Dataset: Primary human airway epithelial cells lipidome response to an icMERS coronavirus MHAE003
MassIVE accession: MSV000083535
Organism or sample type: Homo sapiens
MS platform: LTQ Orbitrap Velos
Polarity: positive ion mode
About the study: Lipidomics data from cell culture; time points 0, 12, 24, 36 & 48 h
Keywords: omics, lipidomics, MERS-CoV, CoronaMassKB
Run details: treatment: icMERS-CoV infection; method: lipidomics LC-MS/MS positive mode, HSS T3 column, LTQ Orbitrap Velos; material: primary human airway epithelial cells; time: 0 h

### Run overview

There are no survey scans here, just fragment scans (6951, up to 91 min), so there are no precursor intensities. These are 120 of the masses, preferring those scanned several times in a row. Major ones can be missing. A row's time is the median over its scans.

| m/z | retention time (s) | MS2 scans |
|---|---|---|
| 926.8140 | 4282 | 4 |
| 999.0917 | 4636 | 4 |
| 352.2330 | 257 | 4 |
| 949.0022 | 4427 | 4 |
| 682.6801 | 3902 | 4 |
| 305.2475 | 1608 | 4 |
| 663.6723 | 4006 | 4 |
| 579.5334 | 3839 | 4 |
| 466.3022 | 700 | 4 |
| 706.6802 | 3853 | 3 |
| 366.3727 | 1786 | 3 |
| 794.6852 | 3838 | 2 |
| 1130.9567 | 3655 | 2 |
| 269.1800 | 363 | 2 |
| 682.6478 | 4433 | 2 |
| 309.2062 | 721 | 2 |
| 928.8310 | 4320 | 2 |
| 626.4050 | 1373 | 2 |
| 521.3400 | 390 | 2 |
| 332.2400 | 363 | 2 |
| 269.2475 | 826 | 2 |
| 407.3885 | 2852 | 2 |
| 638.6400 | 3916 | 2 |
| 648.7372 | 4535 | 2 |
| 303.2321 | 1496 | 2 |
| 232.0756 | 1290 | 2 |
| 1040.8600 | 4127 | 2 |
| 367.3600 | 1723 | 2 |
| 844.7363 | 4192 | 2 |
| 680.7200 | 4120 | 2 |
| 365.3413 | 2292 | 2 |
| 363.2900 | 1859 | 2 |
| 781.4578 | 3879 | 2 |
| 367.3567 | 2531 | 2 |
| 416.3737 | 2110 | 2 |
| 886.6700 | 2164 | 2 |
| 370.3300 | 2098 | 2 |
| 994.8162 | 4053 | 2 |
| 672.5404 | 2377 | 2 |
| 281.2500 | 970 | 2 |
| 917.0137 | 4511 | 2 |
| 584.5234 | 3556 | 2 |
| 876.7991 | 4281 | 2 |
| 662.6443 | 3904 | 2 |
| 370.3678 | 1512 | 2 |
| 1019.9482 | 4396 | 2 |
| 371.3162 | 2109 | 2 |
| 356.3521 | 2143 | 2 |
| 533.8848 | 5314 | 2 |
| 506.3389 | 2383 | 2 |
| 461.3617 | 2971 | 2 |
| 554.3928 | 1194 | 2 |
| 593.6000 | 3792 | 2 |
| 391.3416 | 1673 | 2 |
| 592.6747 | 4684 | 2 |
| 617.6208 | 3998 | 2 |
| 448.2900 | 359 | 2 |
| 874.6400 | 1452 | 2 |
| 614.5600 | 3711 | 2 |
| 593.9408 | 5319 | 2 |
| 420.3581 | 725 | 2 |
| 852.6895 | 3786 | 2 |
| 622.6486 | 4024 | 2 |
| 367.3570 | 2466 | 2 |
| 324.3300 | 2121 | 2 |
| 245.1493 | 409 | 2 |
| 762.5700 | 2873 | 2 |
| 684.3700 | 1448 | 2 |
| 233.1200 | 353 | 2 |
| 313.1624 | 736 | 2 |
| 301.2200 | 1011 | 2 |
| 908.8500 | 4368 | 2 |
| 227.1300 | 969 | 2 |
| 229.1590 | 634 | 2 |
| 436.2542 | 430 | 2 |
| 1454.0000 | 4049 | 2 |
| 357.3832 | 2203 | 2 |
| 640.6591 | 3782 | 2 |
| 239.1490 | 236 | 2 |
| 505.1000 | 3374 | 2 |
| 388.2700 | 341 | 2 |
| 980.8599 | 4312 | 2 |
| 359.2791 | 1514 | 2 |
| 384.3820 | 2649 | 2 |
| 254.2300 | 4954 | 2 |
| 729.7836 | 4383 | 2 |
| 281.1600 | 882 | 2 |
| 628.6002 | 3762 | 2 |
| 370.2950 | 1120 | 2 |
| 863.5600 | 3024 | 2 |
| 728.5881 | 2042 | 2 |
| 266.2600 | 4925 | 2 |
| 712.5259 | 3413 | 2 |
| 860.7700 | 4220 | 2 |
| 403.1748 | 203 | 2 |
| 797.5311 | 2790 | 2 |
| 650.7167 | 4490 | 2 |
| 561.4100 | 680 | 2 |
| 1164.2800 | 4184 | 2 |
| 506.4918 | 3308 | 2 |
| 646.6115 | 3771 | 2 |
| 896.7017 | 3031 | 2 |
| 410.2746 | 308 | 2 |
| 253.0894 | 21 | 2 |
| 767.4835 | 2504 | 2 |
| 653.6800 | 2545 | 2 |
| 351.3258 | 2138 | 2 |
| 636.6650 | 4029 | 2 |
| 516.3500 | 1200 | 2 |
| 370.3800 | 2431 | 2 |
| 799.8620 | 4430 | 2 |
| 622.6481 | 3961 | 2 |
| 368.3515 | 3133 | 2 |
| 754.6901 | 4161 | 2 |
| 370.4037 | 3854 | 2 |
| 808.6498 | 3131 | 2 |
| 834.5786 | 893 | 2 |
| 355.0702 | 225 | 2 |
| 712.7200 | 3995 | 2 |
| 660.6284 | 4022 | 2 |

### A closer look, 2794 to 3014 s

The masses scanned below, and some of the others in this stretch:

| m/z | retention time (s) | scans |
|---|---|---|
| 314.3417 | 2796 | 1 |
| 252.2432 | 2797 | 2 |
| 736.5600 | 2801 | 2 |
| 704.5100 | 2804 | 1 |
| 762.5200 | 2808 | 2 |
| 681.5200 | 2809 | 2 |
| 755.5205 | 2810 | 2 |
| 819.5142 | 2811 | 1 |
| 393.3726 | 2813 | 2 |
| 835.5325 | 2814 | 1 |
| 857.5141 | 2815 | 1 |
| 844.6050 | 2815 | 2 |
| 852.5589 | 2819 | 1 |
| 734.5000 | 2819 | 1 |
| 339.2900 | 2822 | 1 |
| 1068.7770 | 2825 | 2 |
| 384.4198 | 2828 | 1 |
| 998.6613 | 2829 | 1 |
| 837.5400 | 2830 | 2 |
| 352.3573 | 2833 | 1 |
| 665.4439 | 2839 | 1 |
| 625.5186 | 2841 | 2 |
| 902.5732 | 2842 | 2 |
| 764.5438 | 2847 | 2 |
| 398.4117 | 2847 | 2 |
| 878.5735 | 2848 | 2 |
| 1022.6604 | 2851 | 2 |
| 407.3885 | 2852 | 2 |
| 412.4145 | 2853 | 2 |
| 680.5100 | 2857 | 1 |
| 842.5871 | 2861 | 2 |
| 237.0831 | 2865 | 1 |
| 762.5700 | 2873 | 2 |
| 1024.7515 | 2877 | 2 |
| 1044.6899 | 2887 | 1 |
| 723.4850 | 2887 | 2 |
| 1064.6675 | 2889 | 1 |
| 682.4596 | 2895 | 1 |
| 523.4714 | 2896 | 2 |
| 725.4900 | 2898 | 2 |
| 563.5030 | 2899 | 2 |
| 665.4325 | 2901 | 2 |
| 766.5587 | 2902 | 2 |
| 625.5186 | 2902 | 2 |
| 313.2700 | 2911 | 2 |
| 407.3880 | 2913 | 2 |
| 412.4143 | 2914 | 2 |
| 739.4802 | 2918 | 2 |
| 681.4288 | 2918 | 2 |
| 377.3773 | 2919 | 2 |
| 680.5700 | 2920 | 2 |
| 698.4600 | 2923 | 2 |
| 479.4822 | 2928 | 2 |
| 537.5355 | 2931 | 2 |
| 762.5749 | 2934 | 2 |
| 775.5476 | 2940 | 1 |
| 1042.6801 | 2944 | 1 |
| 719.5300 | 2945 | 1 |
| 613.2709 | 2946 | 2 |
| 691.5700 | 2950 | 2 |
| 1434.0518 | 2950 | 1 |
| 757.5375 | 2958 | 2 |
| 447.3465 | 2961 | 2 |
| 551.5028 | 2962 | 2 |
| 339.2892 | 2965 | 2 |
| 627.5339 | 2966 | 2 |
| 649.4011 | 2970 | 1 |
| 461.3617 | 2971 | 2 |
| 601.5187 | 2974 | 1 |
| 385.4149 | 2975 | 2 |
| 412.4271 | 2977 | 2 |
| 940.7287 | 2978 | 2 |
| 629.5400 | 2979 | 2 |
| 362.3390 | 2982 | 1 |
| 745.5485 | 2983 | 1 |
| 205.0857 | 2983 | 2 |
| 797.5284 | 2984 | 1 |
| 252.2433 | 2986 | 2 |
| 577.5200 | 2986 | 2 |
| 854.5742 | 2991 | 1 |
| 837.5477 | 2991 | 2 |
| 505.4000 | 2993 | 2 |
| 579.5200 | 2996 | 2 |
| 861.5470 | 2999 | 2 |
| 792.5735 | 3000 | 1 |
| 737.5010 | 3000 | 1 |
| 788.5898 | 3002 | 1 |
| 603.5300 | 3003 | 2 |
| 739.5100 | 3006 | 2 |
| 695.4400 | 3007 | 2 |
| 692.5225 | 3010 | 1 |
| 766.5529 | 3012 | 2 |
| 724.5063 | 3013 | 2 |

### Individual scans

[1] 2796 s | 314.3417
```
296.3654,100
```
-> Ion formula probably C20H44NO+.

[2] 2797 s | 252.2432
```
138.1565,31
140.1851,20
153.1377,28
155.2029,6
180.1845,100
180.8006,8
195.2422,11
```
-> Composition C15H30N3+; not identified further. This scan alone may not settle the call. Some main peaks are unassigned, so the spectrum may be mixed.

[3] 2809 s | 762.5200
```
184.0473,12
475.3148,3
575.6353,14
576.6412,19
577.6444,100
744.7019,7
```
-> Ion formula probably C40H75NO10P+. The selected precursor is its M+2 isotope peak.

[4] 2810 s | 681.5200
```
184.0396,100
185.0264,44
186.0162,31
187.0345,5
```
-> Candidate ion formulas, none certain: C35H74N2O8P+ 0.12. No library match.

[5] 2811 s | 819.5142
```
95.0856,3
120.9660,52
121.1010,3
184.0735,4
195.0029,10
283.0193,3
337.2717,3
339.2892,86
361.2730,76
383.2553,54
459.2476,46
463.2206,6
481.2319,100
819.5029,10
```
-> Likely formula C44H77O10P ([M+Na]+, ion C44H77NaO10P+). (p = 0.73).
Annotated peaks:
195.0029 C3H9NaO6P+
339.2892 C21H39O3+
463.2206 C23H37NaO6P+

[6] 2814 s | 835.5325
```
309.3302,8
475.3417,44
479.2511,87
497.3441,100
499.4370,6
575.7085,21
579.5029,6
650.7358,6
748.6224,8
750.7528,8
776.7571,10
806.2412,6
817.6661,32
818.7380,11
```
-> Ion formula probably C48H76NaO10+.

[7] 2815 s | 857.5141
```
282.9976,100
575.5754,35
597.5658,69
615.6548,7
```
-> Likely the lipid PI 34:2 (C43H79O13P, [M+Na]+). This scan alone may not settle the call. (p = 0.74).
Annotated peaks:
282.9976 C9H9NaO7P+

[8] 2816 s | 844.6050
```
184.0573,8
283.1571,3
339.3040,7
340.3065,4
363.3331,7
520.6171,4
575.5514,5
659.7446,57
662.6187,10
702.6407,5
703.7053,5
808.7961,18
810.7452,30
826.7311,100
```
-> Ion formula probably C46H87NO10P+. This scan alone may not settle the call. Some main peaks are unassigned, so the spectrum may be mixed.

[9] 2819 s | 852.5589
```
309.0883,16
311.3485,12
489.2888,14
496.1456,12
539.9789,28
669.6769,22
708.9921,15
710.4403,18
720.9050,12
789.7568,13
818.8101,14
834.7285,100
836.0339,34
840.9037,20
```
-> Appears at about the same time as scan 7, and the two masses fit one molecule, C43H79O13P, as [M+Na]+ there and [M+NH4]+ here. So this ion is probably C43H83NO13P+.

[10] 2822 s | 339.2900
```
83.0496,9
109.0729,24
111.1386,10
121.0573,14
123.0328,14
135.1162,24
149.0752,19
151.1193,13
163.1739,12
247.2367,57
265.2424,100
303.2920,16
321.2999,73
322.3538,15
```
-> Composition C21H39O3+; not identified further. This scan alone may not settle the call. Some main peaks are unassigned, so the spectrum may be mixed.

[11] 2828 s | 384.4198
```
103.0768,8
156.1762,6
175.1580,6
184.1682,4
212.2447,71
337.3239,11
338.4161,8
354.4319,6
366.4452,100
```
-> Ion formula probably C25H54NO+. This scan alone may not settle the call. Some main peaks are unassigned, so the spectrum may be mixed.

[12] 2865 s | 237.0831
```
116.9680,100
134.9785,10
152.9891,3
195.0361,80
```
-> Likely inorganic or metal-containing ion. (p = 0.93)

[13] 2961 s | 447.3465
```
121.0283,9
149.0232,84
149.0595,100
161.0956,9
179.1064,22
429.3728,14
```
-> Ion formula probably C28H47O4+. (p = 0.84).
Annotated peaks:
121.0283 C7H5O2+
149.0232 C8H5O3+
149.0595 C9H9O2+
161.0956 C11H13O+
179.1064 C11H15O2+

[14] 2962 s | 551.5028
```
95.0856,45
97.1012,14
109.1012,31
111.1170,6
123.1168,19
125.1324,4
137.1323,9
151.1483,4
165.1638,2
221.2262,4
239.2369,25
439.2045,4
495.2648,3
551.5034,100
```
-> Composition C35H67O4+; not identified further. (p = 1.00). Class: Glycerolipids.
Annotated peaks:
95.0856 C7H11+
97.1012 C7H13+
109.1012 C8H13+
111.1170 C8H15+
123.1168 C9H15+
125.1324 C9H17+
137.1323 C10H17+
151.1483 C11H19+
165.1638 C12H21+
221.2262 C16H29+
239.2369 C16H31O+
551.5034 C35H67O4+ (precursor)

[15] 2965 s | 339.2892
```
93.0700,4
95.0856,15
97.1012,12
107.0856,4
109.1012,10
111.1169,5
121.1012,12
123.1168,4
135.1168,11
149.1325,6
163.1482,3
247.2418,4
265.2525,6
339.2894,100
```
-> Likely formula C21H40O4 ([M+H-H2O]+, ion C21H39O3+). (p = 0.84).
Annotated peaks:
93.0700 C7H9+
95.0856 C7H11+
97.1012 C7H13+
107.0856 C8H11+
109.1012 C8H13+
111.1169 C8H15+
121.1012 C9H13+
123.1168 C9H15+
135.1168 C10H15+
149.1325 C11H17+
163.1482 C12H19+
247.2418 C18H31+ (loss of C3H8O3)
265.2525 C18H33O+ (loss of C3H6O2)
339.2894 C21H39O3+ (precursor)

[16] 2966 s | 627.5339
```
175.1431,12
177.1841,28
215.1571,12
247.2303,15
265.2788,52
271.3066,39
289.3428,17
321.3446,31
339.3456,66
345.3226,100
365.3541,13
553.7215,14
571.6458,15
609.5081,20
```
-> Composition C41H71O4+; not identified further. This scan alone may not settle the call. Some main peaks are unassigned, so the spectrum may be mixed.

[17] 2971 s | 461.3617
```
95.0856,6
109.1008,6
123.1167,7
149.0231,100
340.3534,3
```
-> Likely formula C29H48O4 ([M+H]+, ion C29H49O4+). (p = 0.94).
Chance of each structure for C29H48O4 [M+H]+:
0.25 1-O-decyl 2-O-undecyl benzene-1,2-dicarboxylate, CCCCCCCCCCCOC(=O)c1ccccc1C(=O)OCCCCCCCCCC
0.04 CCCCCCCCCCCCCCOC(=O)c1ccccc1C(=O)OC(C(C)C)C(C)C
0.03 2-O-heptan-2-yl 1-O-tetradecyl benzene-1,2-dicarboxylate, CCCCCCCCCCCCCCOC(=O)c1ccccc1C(=O)OC(C)CCCCC
0.03 1-O-decyl 2-O-(9-methyldecyl) benzene-1,2-dicarboxylate, CCCCCCCCCCOC(=O)c1ccccc1C(=O)OCCCCCCCCC(C)C
0.65 not listed
Annotated peaks:
95.0856 C7H11+
109.1008 C8H13+
123.1167 C9H15+
149.0231 C8H5O3+

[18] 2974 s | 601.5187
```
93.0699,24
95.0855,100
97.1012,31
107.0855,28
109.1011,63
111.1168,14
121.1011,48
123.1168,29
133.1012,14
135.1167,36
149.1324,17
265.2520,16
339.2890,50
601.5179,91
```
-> Likely formula C39H70O5 ([M+H-H2O]+, ion C39H69O4+). (p = 0.83).
Annotated peaks:
93.0699 C7H9+
95.0855 C7H11+
97.1012 C7H13+
107.0855 C8H11+
109.1011 C8H13+
111.1168 C8H15+
121.1011 C9H13+
123.1168 C9H15+
133.1012 C10H13+
135.1167 C10H15+
149.1324 C11H17+
265.2520 C18H33O+
339.2890 C21H39O3+
601.5179 C39H69O4+ (precursor)

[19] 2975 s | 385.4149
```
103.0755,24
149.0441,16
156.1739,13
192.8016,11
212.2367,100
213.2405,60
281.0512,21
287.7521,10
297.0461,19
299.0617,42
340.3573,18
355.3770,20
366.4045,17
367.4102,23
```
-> Precursor loses C2H7N to 340.3573. Low-mass fragments fit 156.1739 C10H22N+. Formula: undetermined. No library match.

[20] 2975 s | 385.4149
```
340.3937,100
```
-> Ion formula probably C24H53N2O+. (p = 0.52).
Annotated peaks:
340.3937 C23H50N+ (loss of CH3NO)

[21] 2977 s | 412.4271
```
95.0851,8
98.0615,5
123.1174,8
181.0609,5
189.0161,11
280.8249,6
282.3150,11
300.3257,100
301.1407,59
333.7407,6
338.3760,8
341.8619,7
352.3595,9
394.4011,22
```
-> Low-mass fragments fit 123.1174 C9H15+, 95.0851 C7H11+. Formula: undetermined. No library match.

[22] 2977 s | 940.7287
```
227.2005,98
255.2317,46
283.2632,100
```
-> Tentatively CCCCCCCCCCCCCCCC(=O)OCCOCCOCCOCCOCCOCCOCCOCCOCCOCCOCCOC(=O)CCCCCCCCCCC or a related isomer (C50H98O14, [M+NH4]+). (p = 0.63). Class: Glycerolipids.
Annotated peaks:
227.2005 C14H27O2+
255.2317 C16H31O2+
283.2632 C18H35O2+

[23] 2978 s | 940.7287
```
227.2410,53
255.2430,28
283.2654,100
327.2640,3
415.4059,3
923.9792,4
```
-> Composition C50H102NO14+; not identified further. This scan alone may not settle the call.

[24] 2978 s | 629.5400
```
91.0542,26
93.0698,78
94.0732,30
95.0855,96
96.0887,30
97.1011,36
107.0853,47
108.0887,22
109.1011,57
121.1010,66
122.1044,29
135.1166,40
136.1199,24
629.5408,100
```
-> Low-mass fragments fit 135.1166 C10H15+, 121.1010 C9H13+, 109.1011 C8H13+, 107.0853 C8H11+, 97.1011 C7H13+, 95.0855 C7H11+, 93.0698 C7H9+, 91.0542 C7H7+. Possible markers: 91.0542 (benzyl or tropylium). Formula: undetermined. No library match.

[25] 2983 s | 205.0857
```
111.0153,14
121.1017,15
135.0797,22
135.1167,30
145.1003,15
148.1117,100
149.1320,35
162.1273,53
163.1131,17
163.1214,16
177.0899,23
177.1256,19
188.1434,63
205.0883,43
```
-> Ion formula probably C12H13O3+. The call may need more than this one scan.

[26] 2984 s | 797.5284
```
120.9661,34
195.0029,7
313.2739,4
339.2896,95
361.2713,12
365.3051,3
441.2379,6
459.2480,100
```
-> Ion formula probably C42H79NaO10P+.
Annotated peaks:
195.0029 C3H9NaO6P+
339.2896 C21H39O3+

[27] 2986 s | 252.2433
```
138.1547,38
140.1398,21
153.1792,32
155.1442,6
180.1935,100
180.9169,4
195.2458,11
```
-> Composition C15H30N3+; not identified further. This scan alone may not settle the call. Some main peaks are unassigned, so the spectrum may be mixed.

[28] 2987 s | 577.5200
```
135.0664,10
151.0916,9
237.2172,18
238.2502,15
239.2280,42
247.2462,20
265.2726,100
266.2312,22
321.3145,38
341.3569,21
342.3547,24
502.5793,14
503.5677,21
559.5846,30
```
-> Composition C37H69O4+; not identified further. This scan alone may not settle the call.

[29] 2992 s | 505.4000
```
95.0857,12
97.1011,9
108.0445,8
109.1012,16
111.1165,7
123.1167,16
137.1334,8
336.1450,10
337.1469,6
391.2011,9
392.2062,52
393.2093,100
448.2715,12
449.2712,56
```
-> Low-mass fragments fit 137.1334 C10H17+, 123.1167 C9H15+, 111.1165 C8H15+, 109.1012 C8H13+, 97.1011 C7H13+, 95.0857 C7H11+. Formula: undetermined. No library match.

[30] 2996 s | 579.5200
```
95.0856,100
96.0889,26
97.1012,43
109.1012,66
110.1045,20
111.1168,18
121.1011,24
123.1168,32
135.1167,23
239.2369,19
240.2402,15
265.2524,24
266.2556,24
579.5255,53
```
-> Low-mass fragments fit 135.1167 C10H15+, 123.1168 C9H15+, 121.1011 C9H13+, 111.1168 C8H15+, 109.1012 C8H13+, 97.1012 C7H13+, 95.0856 C7H11+. Formula: undetermined. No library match.

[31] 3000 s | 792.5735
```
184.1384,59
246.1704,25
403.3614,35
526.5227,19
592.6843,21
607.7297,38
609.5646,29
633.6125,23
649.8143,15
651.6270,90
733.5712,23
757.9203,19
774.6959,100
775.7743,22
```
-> Ion formula probably C42H83NO10P+. Some main peaks are unassigned, so the spectrum may be mixed.

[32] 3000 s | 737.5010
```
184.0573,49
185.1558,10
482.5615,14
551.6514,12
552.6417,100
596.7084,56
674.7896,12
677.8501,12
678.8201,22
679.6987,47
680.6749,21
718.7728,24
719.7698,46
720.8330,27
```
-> Ion formula probably C37H74N2O10P+. This scan alone may not settle the call. Some main peaks are unassigned, so the spectrum may be mixed.

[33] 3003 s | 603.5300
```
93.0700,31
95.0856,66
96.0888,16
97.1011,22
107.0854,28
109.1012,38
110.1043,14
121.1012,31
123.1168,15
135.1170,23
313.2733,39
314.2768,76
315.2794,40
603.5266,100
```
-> Low-mass fragments fit 135.1170 C10H15+, 123.1168 C9H15+, 121.1012 C9H13+, 109.1012 C8H13+, 107.0854 C8H11+, 97.1011 C7H13+, 95.0856 C7H11+, 93.0700 C7H9+. Formula: undetermined. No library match.

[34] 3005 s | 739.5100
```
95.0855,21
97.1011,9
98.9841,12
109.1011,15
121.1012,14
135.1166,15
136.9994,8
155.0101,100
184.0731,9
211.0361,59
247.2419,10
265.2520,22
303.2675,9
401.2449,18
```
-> Low-mass fragments fit 135.1166 C10H15+, 121.1012 C9H13+, 109.1011 C8H13+, 97.1011 C7H13+, 95.0855 C7H11+. Formula: undetermined. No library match.

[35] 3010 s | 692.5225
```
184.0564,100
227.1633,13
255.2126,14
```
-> Ion formula probably C37H75NO8P+. This scan alone may not settle the call.

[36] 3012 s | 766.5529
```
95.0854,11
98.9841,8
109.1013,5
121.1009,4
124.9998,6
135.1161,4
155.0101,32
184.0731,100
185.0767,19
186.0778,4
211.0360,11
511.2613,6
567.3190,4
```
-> A weak lead: PE 35:0;O2, C40H80NO10P, [M+H]+. (p = 0.64).
Annotated peaks:
95.0854 C7H11+
98.9841 H4O4P+
109.1013 C8H13+
124.9998 C2H6O4P+
155.0101 C3H8O5P+
184.0731 C5H15NO4P+
211.0360 C6H12O6P+

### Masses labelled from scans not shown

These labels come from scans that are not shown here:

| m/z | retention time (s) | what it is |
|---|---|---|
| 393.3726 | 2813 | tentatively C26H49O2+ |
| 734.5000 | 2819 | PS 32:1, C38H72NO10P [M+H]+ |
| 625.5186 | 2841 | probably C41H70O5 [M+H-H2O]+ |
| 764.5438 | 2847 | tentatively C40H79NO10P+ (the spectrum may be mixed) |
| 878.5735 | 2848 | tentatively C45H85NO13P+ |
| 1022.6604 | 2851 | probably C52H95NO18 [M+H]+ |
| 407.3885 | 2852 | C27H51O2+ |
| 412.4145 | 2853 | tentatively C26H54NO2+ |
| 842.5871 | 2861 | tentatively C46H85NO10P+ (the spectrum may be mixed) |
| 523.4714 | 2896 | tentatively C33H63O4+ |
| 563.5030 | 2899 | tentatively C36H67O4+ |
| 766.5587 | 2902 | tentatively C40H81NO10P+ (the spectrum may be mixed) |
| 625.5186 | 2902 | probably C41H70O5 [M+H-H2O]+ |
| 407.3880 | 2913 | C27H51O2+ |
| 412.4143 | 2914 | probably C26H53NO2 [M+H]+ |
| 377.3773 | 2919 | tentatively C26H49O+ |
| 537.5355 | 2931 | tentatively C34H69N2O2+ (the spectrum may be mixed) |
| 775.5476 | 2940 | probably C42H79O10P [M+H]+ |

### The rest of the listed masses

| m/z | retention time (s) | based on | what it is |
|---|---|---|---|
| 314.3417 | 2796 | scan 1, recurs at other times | tentatively C20H44NO+ (perhaps background, or a peak's tail) |
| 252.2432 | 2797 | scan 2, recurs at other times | probably C15H30N3+ (the spectrum may be mixed) (perhaps background, or a peak's tail) |
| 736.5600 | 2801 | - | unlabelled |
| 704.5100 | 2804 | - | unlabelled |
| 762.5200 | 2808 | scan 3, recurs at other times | perhaps an isotope peak of C40H75NO10P+ (perhaps background, or a peak's tail) |
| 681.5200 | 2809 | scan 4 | unlabelled |
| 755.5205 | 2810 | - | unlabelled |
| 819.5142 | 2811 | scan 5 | probably C44H77O10P [M+Na]+ |
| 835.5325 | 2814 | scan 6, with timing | tentatively C48H76NaO10+, though it may just be [M+H]+ of the molecule that gives 857.5141 (likely PI 34:2) |
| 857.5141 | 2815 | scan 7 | likely PI 34:2, C43H79O13P [M+Na]+ |
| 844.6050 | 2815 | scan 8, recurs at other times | tentatively C46H87NO10P+ (the spectrum may be mixed) (perhaps background, or a peak's tail) |
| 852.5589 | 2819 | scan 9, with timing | probably [M+NH4]+ of the molecule that gives 857.5141 (likely PI 34:2) |
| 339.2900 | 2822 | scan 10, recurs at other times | probably C21H39O3+ (the spectrum may be mixed) (perhaps background, or a peak's tail) |
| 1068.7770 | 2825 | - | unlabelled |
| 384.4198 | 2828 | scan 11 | tentatively C25H54NO+ (the spectrum may be mixed) |
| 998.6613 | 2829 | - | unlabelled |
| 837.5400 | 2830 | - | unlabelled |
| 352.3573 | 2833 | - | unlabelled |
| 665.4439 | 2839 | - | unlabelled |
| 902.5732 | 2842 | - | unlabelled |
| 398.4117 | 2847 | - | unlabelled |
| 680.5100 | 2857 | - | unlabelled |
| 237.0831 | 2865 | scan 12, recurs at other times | probably an inorganic or metal-containing ion (perhaps background, or a peak's tail) |
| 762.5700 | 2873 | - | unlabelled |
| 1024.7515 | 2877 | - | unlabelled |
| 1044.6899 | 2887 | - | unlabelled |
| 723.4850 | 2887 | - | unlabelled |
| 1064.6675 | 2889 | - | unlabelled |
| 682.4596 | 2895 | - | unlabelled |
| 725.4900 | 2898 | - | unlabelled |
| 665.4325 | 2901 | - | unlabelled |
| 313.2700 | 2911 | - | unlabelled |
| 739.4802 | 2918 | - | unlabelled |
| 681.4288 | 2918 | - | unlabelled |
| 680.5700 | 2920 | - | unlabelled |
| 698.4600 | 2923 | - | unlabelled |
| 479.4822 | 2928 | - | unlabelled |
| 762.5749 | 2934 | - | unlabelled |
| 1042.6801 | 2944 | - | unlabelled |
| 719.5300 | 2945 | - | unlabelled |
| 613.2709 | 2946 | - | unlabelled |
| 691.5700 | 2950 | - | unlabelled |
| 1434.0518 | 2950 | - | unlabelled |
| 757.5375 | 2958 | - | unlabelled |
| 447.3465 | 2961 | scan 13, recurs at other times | tentatively C28H47O4+ (perhaps background, or a peak's tail) |
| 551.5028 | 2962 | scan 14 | C35H67O4+ |
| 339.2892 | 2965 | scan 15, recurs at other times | probably C21H40O4 [M+H-H2O]+ (perhaps background, or a peak's tail) |
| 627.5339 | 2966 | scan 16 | probably C41H71O4+ (the spectrum may be mixed) |
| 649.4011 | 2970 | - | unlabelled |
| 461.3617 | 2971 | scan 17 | probably C29H48O4 [M+H]+ |
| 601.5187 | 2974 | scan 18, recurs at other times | probably C39H70O5 [M+H-H2O]+ (perhaps background, or a peak's tail) |
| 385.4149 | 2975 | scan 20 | tentatively C24H53N2O+ |
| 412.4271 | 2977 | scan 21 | unlabelled |
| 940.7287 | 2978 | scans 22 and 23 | tentatively CCCCCCCCCCCCCCCC(=O)OCCOCCOCCOCCOCCOCCOCCOCCOCCOCCOCCOC(=O)CCCCCCCCCCC or an isomer, C50H98O14 [M+NH4]+, usually a lab contaminant |
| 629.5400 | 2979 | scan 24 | unlabelled |
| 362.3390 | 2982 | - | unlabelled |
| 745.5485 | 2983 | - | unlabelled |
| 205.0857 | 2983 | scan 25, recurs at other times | tentatively C12H13O3+ (perhaps background, or a peak's tail) |
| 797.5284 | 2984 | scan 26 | tentatively C42H79NaO10P+ |
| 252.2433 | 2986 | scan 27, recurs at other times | probably C15H30N3+ (the spectrum may be mixed) (perhaps background, or a peak's tail) |
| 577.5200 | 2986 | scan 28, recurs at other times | probably C37H69O4+ (perhaps background, or a peak's tail) |
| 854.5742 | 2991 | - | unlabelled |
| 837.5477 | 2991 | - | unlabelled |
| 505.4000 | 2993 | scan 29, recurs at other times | unlabelled (perhaps background, or a peak's tail) |
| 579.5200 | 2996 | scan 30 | unlabelled |
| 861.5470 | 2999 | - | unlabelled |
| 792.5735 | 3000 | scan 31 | tentatively C42H83NO10P+ (the spectrum may be mixed) |
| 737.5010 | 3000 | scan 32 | tentatively C37H74N2O10P+ (the spectrum may be mixed) |
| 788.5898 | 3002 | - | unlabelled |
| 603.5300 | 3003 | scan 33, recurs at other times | unlabelled (perhaps background, or a peak's tail) |
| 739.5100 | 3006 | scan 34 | unlabelled |
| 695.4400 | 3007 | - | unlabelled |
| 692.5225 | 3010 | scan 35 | tentatively C37H75NO8P+ |
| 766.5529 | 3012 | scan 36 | tentatively PE 35:0;O2, C40H80NO10P [M+H]+ |
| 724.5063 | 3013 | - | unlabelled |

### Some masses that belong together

- At 2815 s, 2 masses probably come from one molecule, likely PI 34:2 (C43H79O13P): 857.5141 [M+Na]+ and 852.5589 [M+NH4]+.